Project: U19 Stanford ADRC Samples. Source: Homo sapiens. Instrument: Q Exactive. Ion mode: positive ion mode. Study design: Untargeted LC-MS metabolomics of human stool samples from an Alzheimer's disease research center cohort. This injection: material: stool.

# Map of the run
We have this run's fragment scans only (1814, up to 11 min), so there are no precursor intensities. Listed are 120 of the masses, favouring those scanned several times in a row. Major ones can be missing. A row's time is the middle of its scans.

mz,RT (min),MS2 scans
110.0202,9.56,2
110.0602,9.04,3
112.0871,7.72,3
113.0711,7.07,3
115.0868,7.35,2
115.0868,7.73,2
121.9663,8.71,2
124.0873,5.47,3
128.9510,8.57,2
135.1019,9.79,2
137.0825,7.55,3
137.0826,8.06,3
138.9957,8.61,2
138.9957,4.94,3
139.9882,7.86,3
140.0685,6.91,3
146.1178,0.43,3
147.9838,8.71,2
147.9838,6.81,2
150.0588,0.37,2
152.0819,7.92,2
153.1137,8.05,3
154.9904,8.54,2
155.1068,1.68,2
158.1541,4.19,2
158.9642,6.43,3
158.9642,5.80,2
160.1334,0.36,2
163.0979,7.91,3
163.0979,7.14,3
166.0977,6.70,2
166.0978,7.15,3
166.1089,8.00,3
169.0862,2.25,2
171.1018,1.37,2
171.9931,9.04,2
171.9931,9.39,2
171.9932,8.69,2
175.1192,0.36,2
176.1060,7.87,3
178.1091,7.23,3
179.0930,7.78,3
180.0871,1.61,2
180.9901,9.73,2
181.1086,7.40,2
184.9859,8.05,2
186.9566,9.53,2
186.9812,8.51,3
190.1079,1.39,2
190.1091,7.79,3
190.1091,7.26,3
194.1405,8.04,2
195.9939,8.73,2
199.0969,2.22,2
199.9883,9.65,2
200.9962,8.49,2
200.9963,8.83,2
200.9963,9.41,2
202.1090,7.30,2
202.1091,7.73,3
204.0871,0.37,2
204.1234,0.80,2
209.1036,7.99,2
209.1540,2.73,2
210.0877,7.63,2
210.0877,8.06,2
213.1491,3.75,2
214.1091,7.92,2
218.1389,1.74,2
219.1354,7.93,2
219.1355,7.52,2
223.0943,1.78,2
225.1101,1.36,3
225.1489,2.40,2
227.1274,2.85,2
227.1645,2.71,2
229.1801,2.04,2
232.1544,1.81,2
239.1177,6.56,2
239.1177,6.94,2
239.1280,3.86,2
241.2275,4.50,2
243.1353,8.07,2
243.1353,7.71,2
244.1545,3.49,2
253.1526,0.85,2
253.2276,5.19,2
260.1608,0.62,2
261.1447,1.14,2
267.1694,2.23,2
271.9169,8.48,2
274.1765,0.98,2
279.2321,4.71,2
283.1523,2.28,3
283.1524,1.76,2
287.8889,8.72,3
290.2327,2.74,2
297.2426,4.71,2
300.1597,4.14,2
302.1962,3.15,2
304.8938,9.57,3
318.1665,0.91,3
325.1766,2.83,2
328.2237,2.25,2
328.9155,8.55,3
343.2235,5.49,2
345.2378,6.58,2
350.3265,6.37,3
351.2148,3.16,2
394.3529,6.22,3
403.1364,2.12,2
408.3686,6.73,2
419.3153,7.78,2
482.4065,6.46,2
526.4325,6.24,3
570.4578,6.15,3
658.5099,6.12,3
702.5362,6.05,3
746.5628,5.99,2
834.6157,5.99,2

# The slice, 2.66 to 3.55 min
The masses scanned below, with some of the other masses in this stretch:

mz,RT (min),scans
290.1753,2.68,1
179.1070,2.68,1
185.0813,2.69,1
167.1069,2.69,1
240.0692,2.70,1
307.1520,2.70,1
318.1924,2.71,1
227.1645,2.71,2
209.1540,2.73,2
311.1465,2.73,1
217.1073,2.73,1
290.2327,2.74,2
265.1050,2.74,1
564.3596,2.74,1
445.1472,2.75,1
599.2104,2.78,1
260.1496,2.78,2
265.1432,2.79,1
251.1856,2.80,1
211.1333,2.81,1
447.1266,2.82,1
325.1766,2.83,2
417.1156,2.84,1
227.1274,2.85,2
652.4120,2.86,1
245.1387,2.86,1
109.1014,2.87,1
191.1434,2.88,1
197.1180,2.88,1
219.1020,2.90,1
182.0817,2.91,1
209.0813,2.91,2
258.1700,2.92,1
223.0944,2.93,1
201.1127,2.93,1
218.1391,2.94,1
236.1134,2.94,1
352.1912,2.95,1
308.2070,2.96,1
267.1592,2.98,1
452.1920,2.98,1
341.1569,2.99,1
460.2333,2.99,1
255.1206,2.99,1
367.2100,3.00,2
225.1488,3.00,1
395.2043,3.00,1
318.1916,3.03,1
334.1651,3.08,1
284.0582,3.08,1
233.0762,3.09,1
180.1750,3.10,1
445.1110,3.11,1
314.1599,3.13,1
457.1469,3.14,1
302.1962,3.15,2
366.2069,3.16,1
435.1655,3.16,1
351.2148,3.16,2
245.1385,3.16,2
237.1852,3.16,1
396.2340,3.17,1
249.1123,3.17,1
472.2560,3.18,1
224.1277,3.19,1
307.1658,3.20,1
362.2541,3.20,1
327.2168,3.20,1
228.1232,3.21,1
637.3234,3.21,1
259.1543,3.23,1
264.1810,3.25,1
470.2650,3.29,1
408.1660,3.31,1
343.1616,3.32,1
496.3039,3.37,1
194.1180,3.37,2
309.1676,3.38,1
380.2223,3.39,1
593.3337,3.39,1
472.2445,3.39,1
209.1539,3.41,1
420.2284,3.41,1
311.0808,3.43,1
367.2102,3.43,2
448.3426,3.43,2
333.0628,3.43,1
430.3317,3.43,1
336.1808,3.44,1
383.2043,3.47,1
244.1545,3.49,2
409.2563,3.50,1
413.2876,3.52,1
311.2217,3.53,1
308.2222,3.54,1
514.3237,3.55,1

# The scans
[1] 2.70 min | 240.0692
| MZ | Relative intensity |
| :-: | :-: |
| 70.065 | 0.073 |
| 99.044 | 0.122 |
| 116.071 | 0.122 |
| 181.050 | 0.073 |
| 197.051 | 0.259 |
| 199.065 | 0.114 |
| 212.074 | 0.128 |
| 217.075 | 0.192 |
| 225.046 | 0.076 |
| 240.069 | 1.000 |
Best ion formula, uncertain: C11H14NO3S+.
Peaks: 70.065: C4H8N+ (loss of C7H6O3S); 99.044: C5H7O2+ (loss of C6H7NOS); 116.071: C5H10NO2+ (loss of C6H4OS); 197.051: C9H11NO2S+•; 212.074: C10H14NO2S+ (loss of CO); 225.046: C10H11NO3S+•; 240.069: C11H14NO3S+ precursor

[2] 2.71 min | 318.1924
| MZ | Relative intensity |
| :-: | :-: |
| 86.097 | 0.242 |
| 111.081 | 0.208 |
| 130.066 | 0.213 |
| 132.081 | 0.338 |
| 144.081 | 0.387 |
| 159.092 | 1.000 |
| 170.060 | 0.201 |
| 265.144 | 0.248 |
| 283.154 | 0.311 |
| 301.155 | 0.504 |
Best ion formula, uncertain: C15H28NO6+. Another ion of the same compound would help confirm this.
Peaks: 86.097: C5H12N+; 111.081: C7H11O+; 130.066: C9H8N+; 132.081: C9H10N+; 144.081: C10H10N+; 170.060: C11H8NO+; 265.144: C15H21O4+ (loss of 2 H2O + NH3); 283.154: C15H23O5+ (loss of H2O + NH3)

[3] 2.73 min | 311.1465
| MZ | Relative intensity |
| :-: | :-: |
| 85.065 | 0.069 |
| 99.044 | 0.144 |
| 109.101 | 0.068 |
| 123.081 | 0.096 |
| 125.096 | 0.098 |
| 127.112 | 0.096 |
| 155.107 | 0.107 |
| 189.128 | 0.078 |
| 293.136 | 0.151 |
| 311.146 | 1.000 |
Ion C14H24NaO6+, likely [M+Na]+ of C14H24O6; structure open.
Peaks: 85.065: C5H9O+; 99.044: C5H7O2+; 109.101: C8H13+; 123.081: C8H11O+ (loss of C6H13NaO5); 125.096: C8H13O+ (loss of C6H11NaO5); 127.112: C8H15O+ (loss of C6H9NaO5); 155.107: C9H15O2+ (loss of C5H9NaO4); 189.128: C13H17O+; 293.136: C14H22NaO5+ (loss of H2O); 311.146: C14H24NaO6+ precursor

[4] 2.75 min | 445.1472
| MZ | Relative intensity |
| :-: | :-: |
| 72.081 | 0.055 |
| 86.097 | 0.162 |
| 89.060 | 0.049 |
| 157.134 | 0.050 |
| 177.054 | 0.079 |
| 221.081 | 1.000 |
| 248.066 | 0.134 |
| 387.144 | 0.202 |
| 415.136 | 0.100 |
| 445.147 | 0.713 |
Ranked ion formulas (unconfirmed): C19H21N6O7+, score 0.28. Neutral losses: CH2O to 415.136. Low-mass fragments fit 157.134 C8H17N2O+, 86.097 C5H12N+, 72.081 C4H10N+. Often a marker: 86.097 (leucine or isoleucine immonium); isomers are possible.

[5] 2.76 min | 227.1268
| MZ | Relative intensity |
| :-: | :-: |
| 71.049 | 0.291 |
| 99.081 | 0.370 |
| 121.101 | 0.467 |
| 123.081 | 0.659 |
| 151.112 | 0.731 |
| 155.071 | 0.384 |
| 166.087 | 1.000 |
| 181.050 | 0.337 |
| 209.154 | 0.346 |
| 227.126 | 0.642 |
Low-mass fragments fit 155.071 C8H11O3+, 151.112 C10H15O+, 123.081 C8H11O+, 121.101 C9H13+, 99.081 C6H11O+, 71.049 C4H7O+.

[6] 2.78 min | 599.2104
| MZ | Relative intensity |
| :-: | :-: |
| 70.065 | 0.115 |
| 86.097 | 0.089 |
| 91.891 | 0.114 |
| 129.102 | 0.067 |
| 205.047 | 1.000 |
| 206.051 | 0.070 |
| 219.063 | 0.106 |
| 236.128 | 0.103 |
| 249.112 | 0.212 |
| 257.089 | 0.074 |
Low-mass fragments fit 129.102 C6H13N2O+, 86.097 C5H12N+, 70.065 C4H8N+.

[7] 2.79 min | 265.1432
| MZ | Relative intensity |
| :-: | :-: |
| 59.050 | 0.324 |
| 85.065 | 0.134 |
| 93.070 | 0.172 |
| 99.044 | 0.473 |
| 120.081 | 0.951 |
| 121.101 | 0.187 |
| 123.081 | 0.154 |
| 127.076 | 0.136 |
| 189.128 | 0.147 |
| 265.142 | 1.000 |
Low-mass fragments fit 127.076 C7H11O2+, 123.081 C8H11O+, 121.101 C9H13+, 120.081 C8H10N+, 99.044 C5H7O2+, 93.070 C7H9+, 85.065 C5H9O+, 59.050 C3H7O+. Often a marker: 120.081 (phenylalanine immonium); isomers are possible.

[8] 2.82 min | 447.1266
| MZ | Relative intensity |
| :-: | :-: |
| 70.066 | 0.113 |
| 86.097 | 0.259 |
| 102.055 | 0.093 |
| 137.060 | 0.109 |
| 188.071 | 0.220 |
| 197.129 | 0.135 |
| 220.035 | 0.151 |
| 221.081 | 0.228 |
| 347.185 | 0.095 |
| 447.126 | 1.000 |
Low-mass fragments fit 137.060 C8H9O2+, 102.055 C4H8NO2+, 86.097 C5H12N+, 70.066 C4H8N+. Often a marker: 86.097 (leucine or isoleucine immonium), 70.066 (proline immonium); isomers are possible.

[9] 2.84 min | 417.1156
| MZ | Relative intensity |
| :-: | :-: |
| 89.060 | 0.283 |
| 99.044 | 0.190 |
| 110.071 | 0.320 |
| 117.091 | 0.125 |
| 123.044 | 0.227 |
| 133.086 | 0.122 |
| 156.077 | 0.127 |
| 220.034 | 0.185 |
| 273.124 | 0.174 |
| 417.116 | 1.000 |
Ranked ion formulas (unconfirmed): C17H17N6O7+, score 0.46. Low-mass fragments fit 156.077 C6H10N3O2+, 133.086 C6H13O3+, 123.044 C7H7O2+, 117.091 C6H13O2+, 110.071 C5H8N3+, 99.044 C5H7O2+, 89.060 C4H9O2+. Often a marker: 133.086 (polyethylene glycol unit), 110.071 (histidine immonium), 89.060 (polyethylene glycol unit); isomers are possible.

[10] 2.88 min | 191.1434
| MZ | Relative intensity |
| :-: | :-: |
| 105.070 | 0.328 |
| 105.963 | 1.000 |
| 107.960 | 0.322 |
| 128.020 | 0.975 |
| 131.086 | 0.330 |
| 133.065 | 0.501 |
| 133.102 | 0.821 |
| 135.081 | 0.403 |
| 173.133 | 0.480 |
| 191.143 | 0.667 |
Composition C13H19O+; not identified further.
Peaks: 105.070: C8H9+ (loss of C5H10O); 131.086: C10H11+ (loss of C3H8O); 133.065: C9H9O+ (loss of C4H10); 133.102: C10H13+ (loss of C3H6O); 135.081: C9H11O+ (loss of C4H8); 173.133: C13H17+ (loss of H2O); 191.143: C13H19O+ precursor

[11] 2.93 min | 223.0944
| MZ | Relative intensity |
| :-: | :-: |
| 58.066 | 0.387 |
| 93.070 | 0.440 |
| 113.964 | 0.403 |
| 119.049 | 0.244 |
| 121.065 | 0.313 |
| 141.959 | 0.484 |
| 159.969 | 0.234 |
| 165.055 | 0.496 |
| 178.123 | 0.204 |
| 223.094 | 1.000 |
Ion C10H16NaO4+, likely [M+Na]+ of C10H16O4; structure open.

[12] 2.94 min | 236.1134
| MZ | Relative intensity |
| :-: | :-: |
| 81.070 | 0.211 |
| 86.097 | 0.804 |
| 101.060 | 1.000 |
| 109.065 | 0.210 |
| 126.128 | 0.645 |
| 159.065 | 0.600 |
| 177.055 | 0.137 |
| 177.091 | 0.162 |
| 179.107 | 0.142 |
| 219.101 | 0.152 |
Best ion formula, uncertain: C9H18NO6+.
Peaks: 81.070: C6H9+ (loss of C3H9NO6); 86.097: C5H12N+ (loss of C4H6O6); 101.060: C5H9O2+ (loss of C4H9NO4); 109.065: C7H9O+; 159.065: C7H11O4+ (loss of C2H7NO2)
Ranked candidates for C9H14O6 [M+NH4]+: triacetin, CC(=O)OCC(COC(C)=O)OC(C)=O: 0.26; something else: 0.74

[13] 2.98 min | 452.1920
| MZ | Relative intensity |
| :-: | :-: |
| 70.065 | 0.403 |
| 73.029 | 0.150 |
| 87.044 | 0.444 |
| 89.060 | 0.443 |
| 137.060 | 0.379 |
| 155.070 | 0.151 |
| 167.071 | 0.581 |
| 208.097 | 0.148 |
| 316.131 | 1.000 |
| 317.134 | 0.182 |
Best ion formula, uncertain: C22H30NO9+.
Peaks: 73.029: C3H5O2+; 87.044: C4H7O2+; 89.060: C4H9O2+; 137.060: C8H9O2+; 155.070: C8H11O3+; 167.071: C9H11O3+; 208.097: C11H14NO3+; 316.131: C18H20O5+•

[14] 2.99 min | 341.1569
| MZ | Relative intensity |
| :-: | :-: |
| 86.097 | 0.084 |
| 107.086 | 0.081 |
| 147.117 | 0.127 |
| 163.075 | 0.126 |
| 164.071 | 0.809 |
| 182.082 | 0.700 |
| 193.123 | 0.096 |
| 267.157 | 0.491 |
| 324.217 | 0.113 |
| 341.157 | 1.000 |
Neutral losses: C2H2O3 to 267.157. Low-mass fragments fit 147.117 C11H15+, 107.086 C8H11+, 86.097 C5H12N+.

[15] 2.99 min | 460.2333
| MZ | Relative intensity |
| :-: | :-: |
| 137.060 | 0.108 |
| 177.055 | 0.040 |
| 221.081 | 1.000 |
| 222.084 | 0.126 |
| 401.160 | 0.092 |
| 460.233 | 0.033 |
Best ion formula, uncertain: C25H34NO7+.
Peaks: 137.060: C8H9O2+; 221.081: C12H13O4+; 401.160: C22H25O7+ (loss of C3H9N); 460.233: C25H34NO7+ precursor
Ranked candidates for C25H34NO7 [M]+: COc1cc(CC(CO)Oc2ccc(C=CC(=O)OCC[N+](C)(C)C)cc2OC)ccc1O (in silico): 0.11; something else: 0.89

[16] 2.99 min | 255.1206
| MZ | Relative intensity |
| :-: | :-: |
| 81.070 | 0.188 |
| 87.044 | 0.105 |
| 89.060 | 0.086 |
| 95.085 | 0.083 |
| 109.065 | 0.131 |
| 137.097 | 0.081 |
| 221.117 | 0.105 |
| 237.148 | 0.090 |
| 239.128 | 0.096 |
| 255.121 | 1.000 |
Low-mass fragments fit 95.085 C7H11+, 89.060 C4H9O2+, 87.044 C4H7O2+, 81.070 C6H9+. Often a marker: 89.060 (polyethylene glycol unit); isomers are possible.

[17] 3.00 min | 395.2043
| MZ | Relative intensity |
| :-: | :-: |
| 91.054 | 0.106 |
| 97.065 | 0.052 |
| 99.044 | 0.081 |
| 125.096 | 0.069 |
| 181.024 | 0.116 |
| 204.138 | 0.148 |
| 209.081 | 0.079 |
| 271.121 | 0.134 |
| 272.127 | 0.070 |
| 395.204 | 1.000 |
Composition C19H32NaO7+; not identified further. Another ion of the same compound would help confirm this.

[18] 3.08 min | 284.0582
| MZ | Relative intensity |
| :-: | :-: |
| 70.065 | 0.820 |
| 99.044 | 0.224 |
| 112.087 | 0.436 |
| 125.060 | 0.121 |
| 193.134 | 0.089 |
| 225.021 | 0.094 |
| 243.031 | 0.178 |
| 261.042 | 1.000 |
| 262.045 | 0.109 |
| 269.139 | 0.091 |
Low-mass fragments fit 125.060 C7H9O2+, 99.044 C5H7O2+, 70.065 C4H8N+. Often a marker: 70.065 (proline immonium); isomers are possible.

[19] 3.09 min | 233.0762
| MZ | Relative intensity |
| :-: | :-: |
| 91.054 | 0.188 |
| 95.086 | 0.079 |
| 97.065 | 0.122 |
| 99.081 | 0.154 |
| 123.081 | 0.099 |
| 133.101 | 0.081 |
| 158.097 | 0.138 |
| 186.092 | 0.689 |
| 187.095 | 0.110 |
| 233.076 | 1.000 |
Low-mass fragments fit 158.097 C11H12N+, 133.101 C10H13+, 91.054 C7H7+. Often a marker: 91.054 (benzyl or tropylium); isomers are possible.

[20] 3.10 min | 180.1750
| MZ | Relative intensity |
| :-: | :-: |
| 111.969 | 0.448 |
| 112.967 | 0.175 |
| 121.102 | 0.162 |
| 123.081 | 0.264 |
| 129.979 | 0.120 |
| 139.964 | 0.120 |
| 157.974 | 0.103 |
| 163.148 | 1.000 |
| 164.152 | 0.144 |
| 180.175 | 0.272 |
Composition C12H22N+; not identified further.

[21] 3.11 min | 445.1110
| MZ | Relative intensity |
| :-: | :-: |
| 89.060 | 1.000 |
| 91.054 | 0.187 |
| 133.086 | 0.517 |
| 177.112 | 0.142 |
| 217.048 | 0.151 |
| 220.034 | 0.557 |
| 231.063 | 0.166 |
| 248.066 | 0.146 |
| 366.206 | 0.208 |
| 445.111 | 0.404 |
Ranked ion formulas (unconfirmed): C18H25N2O7S2+, score 0.11. Low-mass fragments fit 133.086 C6H13O3+, 91.054 C7H7+, 89.060 C4H9O2+. Often a marker: 133.086 (polyethylene glycol unit), 91.054 (benzyl or tropylium), 89.060 (polyethylene glycol unit); isomers are possible.

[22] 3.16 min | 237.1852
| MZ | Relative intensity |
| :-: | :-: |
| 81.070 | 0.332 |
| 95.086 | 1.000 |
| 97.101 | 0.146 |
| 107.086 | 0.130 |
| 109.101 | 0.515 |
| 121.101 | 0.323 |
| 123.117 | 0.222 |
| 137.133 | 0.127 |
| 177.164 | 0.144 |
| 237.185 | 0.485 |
Neutral losses: C2H4O2 to 177.164. Low-mass fragments fit 137.133 C10H17+, 123.117 C9H15+, 121.101 C9H13+, 109.101 C8H13+, 107.086 C8H11+, 97.101 C7H13+, 95.086 C7H11+, 81.070 C6H9+.

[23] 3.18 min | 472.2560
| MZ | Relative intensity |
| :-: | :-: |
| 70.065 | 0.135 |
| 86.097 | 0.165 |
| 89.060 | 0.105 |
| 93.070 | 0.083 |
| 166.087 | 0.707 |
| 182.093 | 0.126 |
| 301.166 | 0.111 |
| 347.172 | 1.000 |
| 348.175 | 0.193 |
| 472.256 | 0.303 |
Low-mass fragments fit 166.087 C9H12NO2+, 93.070 C7H9+, 89.060 C4H9O2+, 86.097 C5H12N+, 70.065 C4H8N+. Often a marker: 86.097 (leucine or isoleucine immonium); isomers are possible.

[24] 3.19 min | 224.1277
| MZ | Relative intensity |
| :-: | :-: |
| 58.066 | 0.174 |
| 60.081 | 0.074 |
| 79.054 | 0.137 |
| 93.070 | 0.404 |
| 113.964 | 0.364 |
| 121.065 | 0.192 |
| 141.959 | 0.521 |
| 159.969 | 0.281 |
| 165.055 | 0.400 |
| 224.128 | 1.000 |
Composition C12H18NO3+; not identified further.

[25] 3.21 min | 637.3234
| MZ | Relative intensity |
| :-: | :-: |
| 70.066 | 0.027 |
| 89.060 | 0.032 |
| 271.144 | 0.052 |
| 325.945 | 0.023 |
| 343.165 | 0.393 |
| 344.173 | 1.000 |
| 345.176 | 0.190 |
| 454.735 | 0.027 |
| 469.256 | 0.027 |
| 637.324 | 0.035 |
Best ion formula, uncertain: C34H45N4O8+. Another ion of the same compound would help confirm this.
Peaks: 271.144: C16H19N2O2+; 343.165: C19H23N2O4+; 344.173: C19H24N2O4+•; 637.324: C34H45N4O8+ precursor

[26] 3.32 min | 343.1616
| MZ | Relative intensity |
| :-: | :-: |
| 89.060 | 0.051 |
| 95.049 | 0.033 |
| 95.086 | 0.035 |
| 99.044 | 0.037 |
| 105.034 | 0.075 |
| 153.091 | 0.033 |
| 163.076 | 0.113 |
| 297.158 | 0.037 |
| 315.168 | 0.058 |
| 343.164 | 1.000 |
Low-mass fragments fit 99.044 C5H7O2+, 95.086 C7H11+, 95.049 C6H7O+, 89.060 C4H9O2+. Often a marker: 89.060 (polyethylene glycol unit); isomers are possible.

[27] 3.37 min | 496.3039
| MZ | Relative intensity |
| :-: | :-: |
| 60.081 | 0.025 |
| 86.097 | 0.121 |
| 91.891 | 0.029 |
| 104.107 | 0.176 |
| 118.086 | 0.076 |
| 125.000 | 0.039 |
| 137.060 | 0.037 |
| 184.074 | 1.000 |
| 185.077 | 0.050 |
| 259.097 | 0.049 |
[M+H]+ of PC 15:0, C23H46NO8P.
Peaks: 86.097: C5H12N+; 104.107: C5H14NO+; 118.086: C5H12NO2+; 184.074: C5H15NO4P+; 259.097: C15H15O4+

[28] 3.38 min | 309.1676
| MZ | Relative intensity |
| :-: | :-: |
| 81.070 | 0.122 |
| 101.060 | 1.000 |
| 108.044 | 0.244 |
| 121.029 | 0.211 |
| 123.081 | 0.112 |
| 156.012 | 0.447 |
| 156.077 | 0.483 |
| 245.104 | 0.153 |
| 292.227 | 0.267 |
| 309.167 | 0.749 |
Best ion formula, uncertain: C15H26NaO5+. This spectrum alone may not be enough to confirm it.
Peaks: 81.070: C6H9+; 101.060: C5H9O2+; 121.029: C7H5O2+; 123.081: C8H11O+ (loss of C7H15NaO4); 309.167: C15H26NaO5+ precursor

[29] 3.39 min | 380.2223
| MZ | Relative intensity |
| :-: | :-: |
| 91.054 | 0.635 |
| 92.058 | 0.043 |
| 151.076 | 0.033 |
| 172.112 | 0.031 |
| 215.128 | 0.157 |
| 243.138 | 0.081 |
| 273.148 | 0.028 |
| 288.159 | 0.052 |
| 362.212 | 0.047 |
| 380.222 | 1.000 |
[M+H]+, C24H29NO3, COc1cc2c(cc1OC)C(=O)C(CC1CCN(Cc3ccccc3)CC1)C2, donepezil [level 2]. Compound class: Piperidines.
Peaks: 91.054: C7H7+ benzyl/tropylium; 151.076: C9H11O2+; 172.112: C12H14N+; 243.138: C16H19O2+ (loss of C8H11NO); 273.148: C17H21O3+ (loss of C7H9N); 288.159: C17H22NO3+ (loss of C7H8); 362.212: C24H28NO2+ (loss of H2O); 380.222: C24H30NO3+ precursor

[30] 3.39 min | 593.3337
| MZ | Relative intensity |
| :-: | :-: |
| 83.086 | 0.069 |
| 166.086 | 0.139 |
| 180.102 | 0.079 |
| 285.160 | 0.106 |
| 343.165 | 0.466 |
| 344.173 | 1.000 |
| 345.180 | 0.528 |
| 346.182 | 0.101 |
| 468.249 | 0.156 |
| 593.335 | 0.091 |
Ion C33H45N4O6+, likely [M+H]+ of C33H44N4O6; structure open. Likely class: Tetrapyrroles and derivatives.
Peaks: 83.086: C6H11+; 166.086: C9H12NO2+; 180.102: C10H14NO2+; 285.160: C17H21N2O2+; 343.165: C19H23N2O4+; 344.173: C19H24N2O4+•; 468.249: C26H34N3O5+ (loss of C7H11NO); 593.335: C33H45N4O6+ precursor
Ranked candidates for C33H44N4O6 [M+H]+: Urobilinogen, CCC1=C(C)C(Cc2[nH]c(Cc3[nH]c(CC4NC(=O)C(C)=C4CC)c(C)c3CCC(=O)O)c(CCC(=O)O)c2C)NC1=O: 0.49; CCC=C(C)C(CC1=NC(=Cc2[nH]c(CC3NC(=O)C(C)=C3CC)c(C)c2CCC(=O)O)C(CCC(=O)O)=C1C)NC=O: 0.04; something else: 0.47

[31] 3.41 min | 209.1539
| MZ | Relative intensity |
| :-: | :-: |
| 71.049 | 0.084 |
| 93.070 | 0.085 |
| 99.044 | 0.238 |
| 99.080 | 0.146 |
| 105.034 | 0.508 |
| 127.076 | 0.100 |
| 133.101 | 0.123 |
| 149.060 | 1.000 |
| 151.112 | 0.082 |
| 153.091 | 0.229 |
Best ion formula, uncertain: C13H21O2+.
Peaks: 71.049: C4H7O+ (loss of C9H14O); 93.070: C7H9+ (loss of C6H12O2); 99.044: C5H7O2+ (loss of C8H14); 99.080: C6H11O+ (loss of C7H10O); 105.034: C7H5O+; 127.076: C7H11O2+ (loss of C6H10); 133.101: C10H13+ (loss of C3H8O2); 151.112: C10H15O+ (loss of C3H6O); 153.091: C9H13O2+ (loss of C4H8)

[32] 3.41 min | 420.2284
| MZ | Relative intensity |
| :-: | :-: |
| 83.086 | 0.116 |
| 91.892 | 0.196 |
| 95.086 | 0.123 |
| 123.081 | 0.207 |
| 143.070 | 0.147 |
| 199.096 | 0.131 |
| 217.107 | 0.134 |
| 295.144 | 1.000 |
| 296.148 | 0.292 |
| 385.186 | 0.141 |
Best ion formula, uncertain: C25H30N3O3+. This scan alone may not settle the call.
Peaks: 83.086: C6H11+; 95.086: C7H11+; 123.081: C8H11O+; 143.070: C7H11O3+; 295.144: C18H19N2O2+ (loss of C7H11NO)

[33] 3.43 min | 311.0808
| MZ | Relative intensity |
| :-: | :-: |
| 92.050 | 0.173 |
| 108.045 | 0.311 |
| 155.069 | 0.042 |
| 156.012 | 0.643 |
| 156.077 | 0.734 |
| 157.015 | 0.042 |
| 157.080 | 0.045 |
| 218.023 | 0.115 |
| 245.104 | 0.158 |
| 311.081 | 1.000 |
C12H14N4O4S, seen as [M+H]+. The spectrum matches Sulfadimethoxine, COc1cc(NS(=O)(=O)c2ccc(N)cc2)nc(OC)n1 (MSI level 2). Ambiguous: Sulfadoxine (COc1ncnc(NS(=O)(=O)c2ccc(N)cc2)c1OC) fits too. Compound class: Benzenoids / Benzene and substituted derivatives.
Peaks: 92.050: C6H6N+; 108.045: C6H6NO+; 156.012: C6H6NO2S+ (loss of C6H9N3O2); 156.077: C6H10N3O2+ (loss of C6H5NO2S); 218.023: C6H8N3O4S+ (loss of C6H7N); 245.104: C12H13N4O2+ (loss of H2O2S); 311.081: C12H15N4O4S+ precursor

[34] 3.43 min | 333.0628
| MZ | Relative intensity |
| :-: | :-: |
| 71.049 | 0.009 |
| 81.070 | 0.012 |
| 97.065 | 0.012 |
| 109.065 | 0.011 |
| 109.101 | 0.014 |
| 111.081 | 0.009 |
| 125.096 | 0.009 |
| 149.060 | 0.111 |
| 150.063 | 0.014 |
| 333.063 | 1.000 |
Comes out with scan 33, and the two masses fit one molecule, C12H14N4O4S, as [M+H]+ there and [M+Na]+ here. [M+Na]+ of C12H14N4O4S; best candidate, uncertain: Sulfadimethoxine, COc1cc(NS(=O)(=O)c2ccc(N)cc2)nc(OC)n1. Likely class: Benzene and substituted derivatives. Another ion of the same compound would help confirm this.
Peaks: 71.049: C4H7O+; 81.070: C6H9+; 97.065: C6H9O+; 109.065: C7H9O+; 109.101: C8H13+; 111.081: C7H11O+; 125.096: C8H13O+; 149.060: C9H9O2+ (loss of C3H5N4NaO2S); 333.063: C12H14N4NaO4S+ precursor

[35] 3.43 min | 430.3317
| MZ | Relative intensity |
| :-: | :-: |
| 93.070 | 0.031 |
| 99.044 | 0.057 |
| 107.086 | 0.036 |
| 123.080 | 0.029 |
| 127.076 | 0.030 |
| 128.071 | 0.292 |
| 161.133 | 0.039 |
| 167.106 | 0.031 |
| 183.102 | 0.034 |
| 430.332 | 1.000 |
Composition C27H44NO3+; not identified further.
Peaks: 93.070: C7H9+; 99.044: C5H7O2+; 107.086: C8H11+; 123.080: C8H11O+; 127.076: C7H11O2+; 128.071: C6H10NO2+; 161.133: C12H17+; 167.106: C10H15O2+; 183.102: C10H15O3+; 430.332: C27H44NO3+ precursor

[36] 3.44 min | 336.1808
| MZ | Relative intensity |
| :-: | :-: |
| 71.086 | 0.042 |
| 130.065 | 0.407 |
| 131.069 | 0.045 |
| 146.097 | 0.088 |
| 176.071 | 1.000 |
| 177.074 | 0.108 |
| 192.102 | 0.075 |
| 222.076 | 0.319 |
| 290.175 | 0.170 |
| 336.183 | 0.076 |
Ion C18H26NO5+, likely [M+H]+ of C18H25NO5; structure open. Likely class: Carboxylic acids and derivatives.
Peaks: 71.086: C5H11+; 130.065: C9H8N+; 146.097: C10H12N+ (loss of C8H14O5); 176.071: C10H10NO2+ (loss of C8H16O3); 192.102: C11H14NO2+ (loss of C7H12O3); 222.076: C11H12NO4+ (loss of C7H14O); 290.175: C17H24NO3+ (loss of CH2O2); 336.183: C18H26NO5+ precursor
Ranked candidates for C18H25NO5 [M+H]+: CCCCCC(=O)CC(NC(Cc1ccccc1)C(=O)O)C(=O)O (in silico): 0.17; something else: 0.83

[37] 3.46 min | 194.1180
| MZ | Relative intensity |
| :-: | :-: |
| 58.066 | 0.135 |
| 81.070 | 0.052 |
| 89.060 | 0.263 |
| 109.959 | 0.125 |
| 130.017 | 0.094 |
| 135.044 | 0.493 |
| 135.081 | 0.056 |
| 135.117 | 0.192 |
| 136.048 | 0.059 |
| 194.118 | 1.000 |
Composition C11H16NO2+; not identified further.
Peaks: 58.066: C3H8N+ (loss of C8H8O2); 81.070: C6H9+ (loss of C5H7NO2); 135.044: C8H7O2+ (loss of C3H9N); 135.081: C9H11O+ (loss of C2H5NO); 135.117: C10H15+ (loss of CHNO2); 194.118: C11H16NO2+ precursor
Ranked candidates: (3-carboxyphenyl)methyl-trimethylazanium, C[N+](C)(C)Cc1cccc(C(=O)O)c1 as [M]+: 0.22; (4-carboxyphenyl)methyl-trimethylazanium, C[N+](C)(C)Cc1ccc(C(=O)O)cc1 as [M]+: 0.17; 1,3-Benzodioxolylbutanamine, CCC(N)Cc1ccc2c(c1)OCO2 as [M+H]+: 0.11; C[N+](C)(C)CC(=O)c1ccc(O)cc1 as [M]+ (in silico): 0.03; something else: 0.47

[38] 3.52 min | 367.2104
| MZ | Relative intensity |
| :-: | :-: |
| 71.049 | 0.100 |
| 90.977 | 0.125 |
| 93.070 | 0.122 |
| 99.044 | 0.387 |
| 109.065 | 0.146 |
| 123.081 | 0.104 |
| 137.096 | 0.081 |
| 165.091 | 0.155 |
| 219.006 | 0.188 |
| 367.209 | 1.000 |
Best ion formula, uncertain: C18H32NaO6+.
Peaks: 71.049: C4H7O+; 93.070: C7H9+; 99.044: C5H7O2+; 109.065: C7H9O+; 123.081: C8H11O+; 137.096: C9H13O+; 165.091: C10H13O2+; 367.209: C18H32NaO6+ precursor

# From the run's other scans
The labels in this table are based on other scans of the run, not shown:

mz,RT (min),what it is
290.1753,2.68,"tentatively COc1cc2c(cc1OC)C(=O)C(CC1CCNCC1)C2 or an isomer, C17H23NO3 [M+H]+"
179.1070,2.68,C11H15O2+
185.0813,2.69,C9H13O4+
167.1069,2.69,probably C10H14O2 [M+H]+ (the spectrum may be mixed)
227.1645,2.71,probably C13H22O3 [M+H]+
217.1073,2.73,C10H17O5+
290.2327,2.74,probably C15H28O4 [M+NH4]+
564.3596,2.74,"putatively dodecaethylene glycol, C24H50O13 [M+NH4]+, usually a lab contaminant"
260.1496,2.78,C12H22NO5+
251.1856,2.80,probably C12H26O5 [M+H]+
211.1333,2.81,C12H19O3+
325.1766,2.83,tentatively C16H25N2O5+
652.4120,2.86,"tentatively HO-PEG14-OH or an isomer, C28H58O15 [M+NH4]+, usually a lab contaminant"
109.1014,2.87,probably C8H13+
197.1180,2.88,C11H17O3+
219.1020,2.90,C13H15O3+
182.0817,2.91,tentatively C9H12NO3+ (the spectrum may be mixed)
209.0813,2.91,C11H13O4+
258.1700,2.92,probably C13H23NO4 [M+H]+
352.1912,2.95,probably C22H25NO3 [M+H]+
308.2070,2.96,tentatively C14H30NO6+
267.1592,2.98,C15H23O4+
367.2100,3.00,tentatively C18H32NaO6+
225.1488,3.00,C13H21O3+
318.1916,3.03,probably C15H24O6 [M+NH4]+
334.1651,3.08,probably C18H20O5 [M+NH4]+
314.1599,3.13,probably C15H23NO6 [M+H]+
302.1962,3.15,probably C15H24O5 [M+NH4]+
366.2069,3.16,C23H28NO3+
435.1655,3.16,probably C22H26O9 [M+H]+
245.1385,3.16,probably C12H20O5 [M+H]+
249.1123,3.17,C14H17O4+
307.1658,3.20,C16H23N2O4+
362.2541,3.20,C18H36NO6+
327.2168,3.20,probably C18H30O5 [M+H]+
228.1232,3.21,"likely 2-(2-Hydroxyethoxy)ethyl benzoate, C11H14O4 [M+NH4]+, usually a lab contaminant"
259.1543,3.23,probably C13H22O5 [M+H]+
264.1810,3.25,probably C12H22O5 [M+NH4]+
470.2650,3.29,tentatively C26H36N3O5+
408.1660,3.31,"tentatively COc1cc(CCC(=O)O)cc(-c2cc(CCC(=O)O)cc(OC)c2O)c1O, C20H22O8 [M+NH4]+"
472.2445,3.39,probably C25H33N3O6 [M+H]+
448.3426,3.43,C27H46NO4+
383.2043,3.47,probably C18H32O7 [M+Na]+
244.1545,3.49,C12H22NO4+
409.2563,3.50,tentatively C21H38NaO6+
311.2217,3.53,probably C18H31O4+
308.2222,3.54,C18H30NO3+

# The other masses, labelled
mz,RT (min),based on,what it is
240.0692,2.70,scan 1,tentatively C11H14NO3S+
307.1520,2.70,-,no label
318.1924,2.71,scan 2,tentatively C15H28NO6+
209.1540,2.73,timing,probably [M+H-H2O]+ of the molecule that gives 227.1645 (C13H22O3)
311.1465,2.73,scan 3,probably C14H24O6 [M+Na]+
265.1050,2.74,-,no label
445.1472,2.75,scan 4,no label
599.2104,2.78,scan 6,no label
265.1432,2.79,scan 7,no label
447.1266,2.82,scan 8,no label
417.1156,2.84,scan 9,no label
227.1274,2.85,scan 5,no label
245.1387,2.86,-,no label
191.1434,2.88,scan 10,C13H19O+
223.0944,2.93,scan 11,probably C10H16O4 [M+Na]+
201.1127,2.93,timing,probably [M+H]+ of the molecule that gives 223.0944 (C10H16O4)
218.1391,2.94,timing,probably [M+NH4]+ of the molecule that gives 223.0944 (C10H16O4)
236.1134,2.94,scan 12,tentatively C9H18NO6+
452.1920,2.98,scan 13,tentatively C22H30NO9+
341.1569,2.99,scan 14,no label
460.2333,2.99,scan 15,tentatively C25H34NO7+
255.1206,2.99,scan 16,no label
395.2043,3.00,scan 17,probably C19H32NaO7+
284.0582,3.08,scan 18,no label
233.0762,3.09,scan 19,no label
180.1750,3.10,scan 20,probably C12H22N+
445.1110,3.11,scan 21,no label
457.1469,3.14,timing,probably [M+Na]+ of the molecule that gives 435.1655 (C22H26O9)
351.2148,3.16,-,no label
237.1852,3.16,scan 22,no label
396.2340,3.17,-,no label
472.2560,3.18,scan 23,no label
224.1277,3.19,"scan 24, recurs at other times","probably C12H18NO3+ (perhaps background, or a peak's tail)"
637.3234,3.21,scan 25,tentatively C34H45N4O8+
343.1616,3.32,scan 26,no label
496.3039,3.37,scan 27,"PC 15:0, C23H46NO8P [M+H]+"
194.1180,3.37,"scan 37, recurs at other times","C11H16NO2+ (perhaps background, or a peak's tail)"
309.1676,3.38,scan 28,tentatively C15H26NaO5+
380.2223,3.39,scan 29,"putatively donepezil, C24H29NO3 [M+H]+"
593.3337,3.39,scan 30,probably C33H44N4O6 [M+H]+
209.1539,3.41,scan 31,tentatively C13H21O2+
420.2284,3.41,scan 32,tentatively C25H30N3O3+
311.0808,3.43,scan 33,"putatively Sulfadimethoxine or an isomer, C12H14N4O4S [M+H]+, often an added standard"
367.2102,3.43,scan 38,tentatively C18H32NaO6+
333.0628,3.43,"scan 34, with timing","probably [M+Na]+ of the molecule that gives 311.0808 (putatively Sulfadimethoxine or an isomer), often an added standard"
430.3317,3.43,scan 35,C27H44NO3+
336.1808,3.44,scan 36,probably C18H25NO5 [M+H]+
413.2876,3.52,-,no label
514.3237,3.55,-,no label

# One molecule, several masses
- At 2.71 min, 2 masses probably come from one molecule, C13H22O3: 227.1645 [M+H]+ and 209.1540 [M+H-H2O]+.
- At 2.93 min, 3 masses probably come from one molecule, C10H16O4: 223.0944 [M+Na]+, 201.1127 [M+H]+ and 218.1391 [M+NH4]+.
- At 3.16 min, 2 masses probably come from one molecule, C22H26O9: 435.1655 [M+H]+ and 457.1469 [M+Na]+.
- At 3.43 min, 2 masses probably come from one molecule, putatively Sulfadimethoxine or an isomer (C12H14N4O4S), often an added standard: 311.0808 [M+H]+ and 333.0628 [M+Na]+.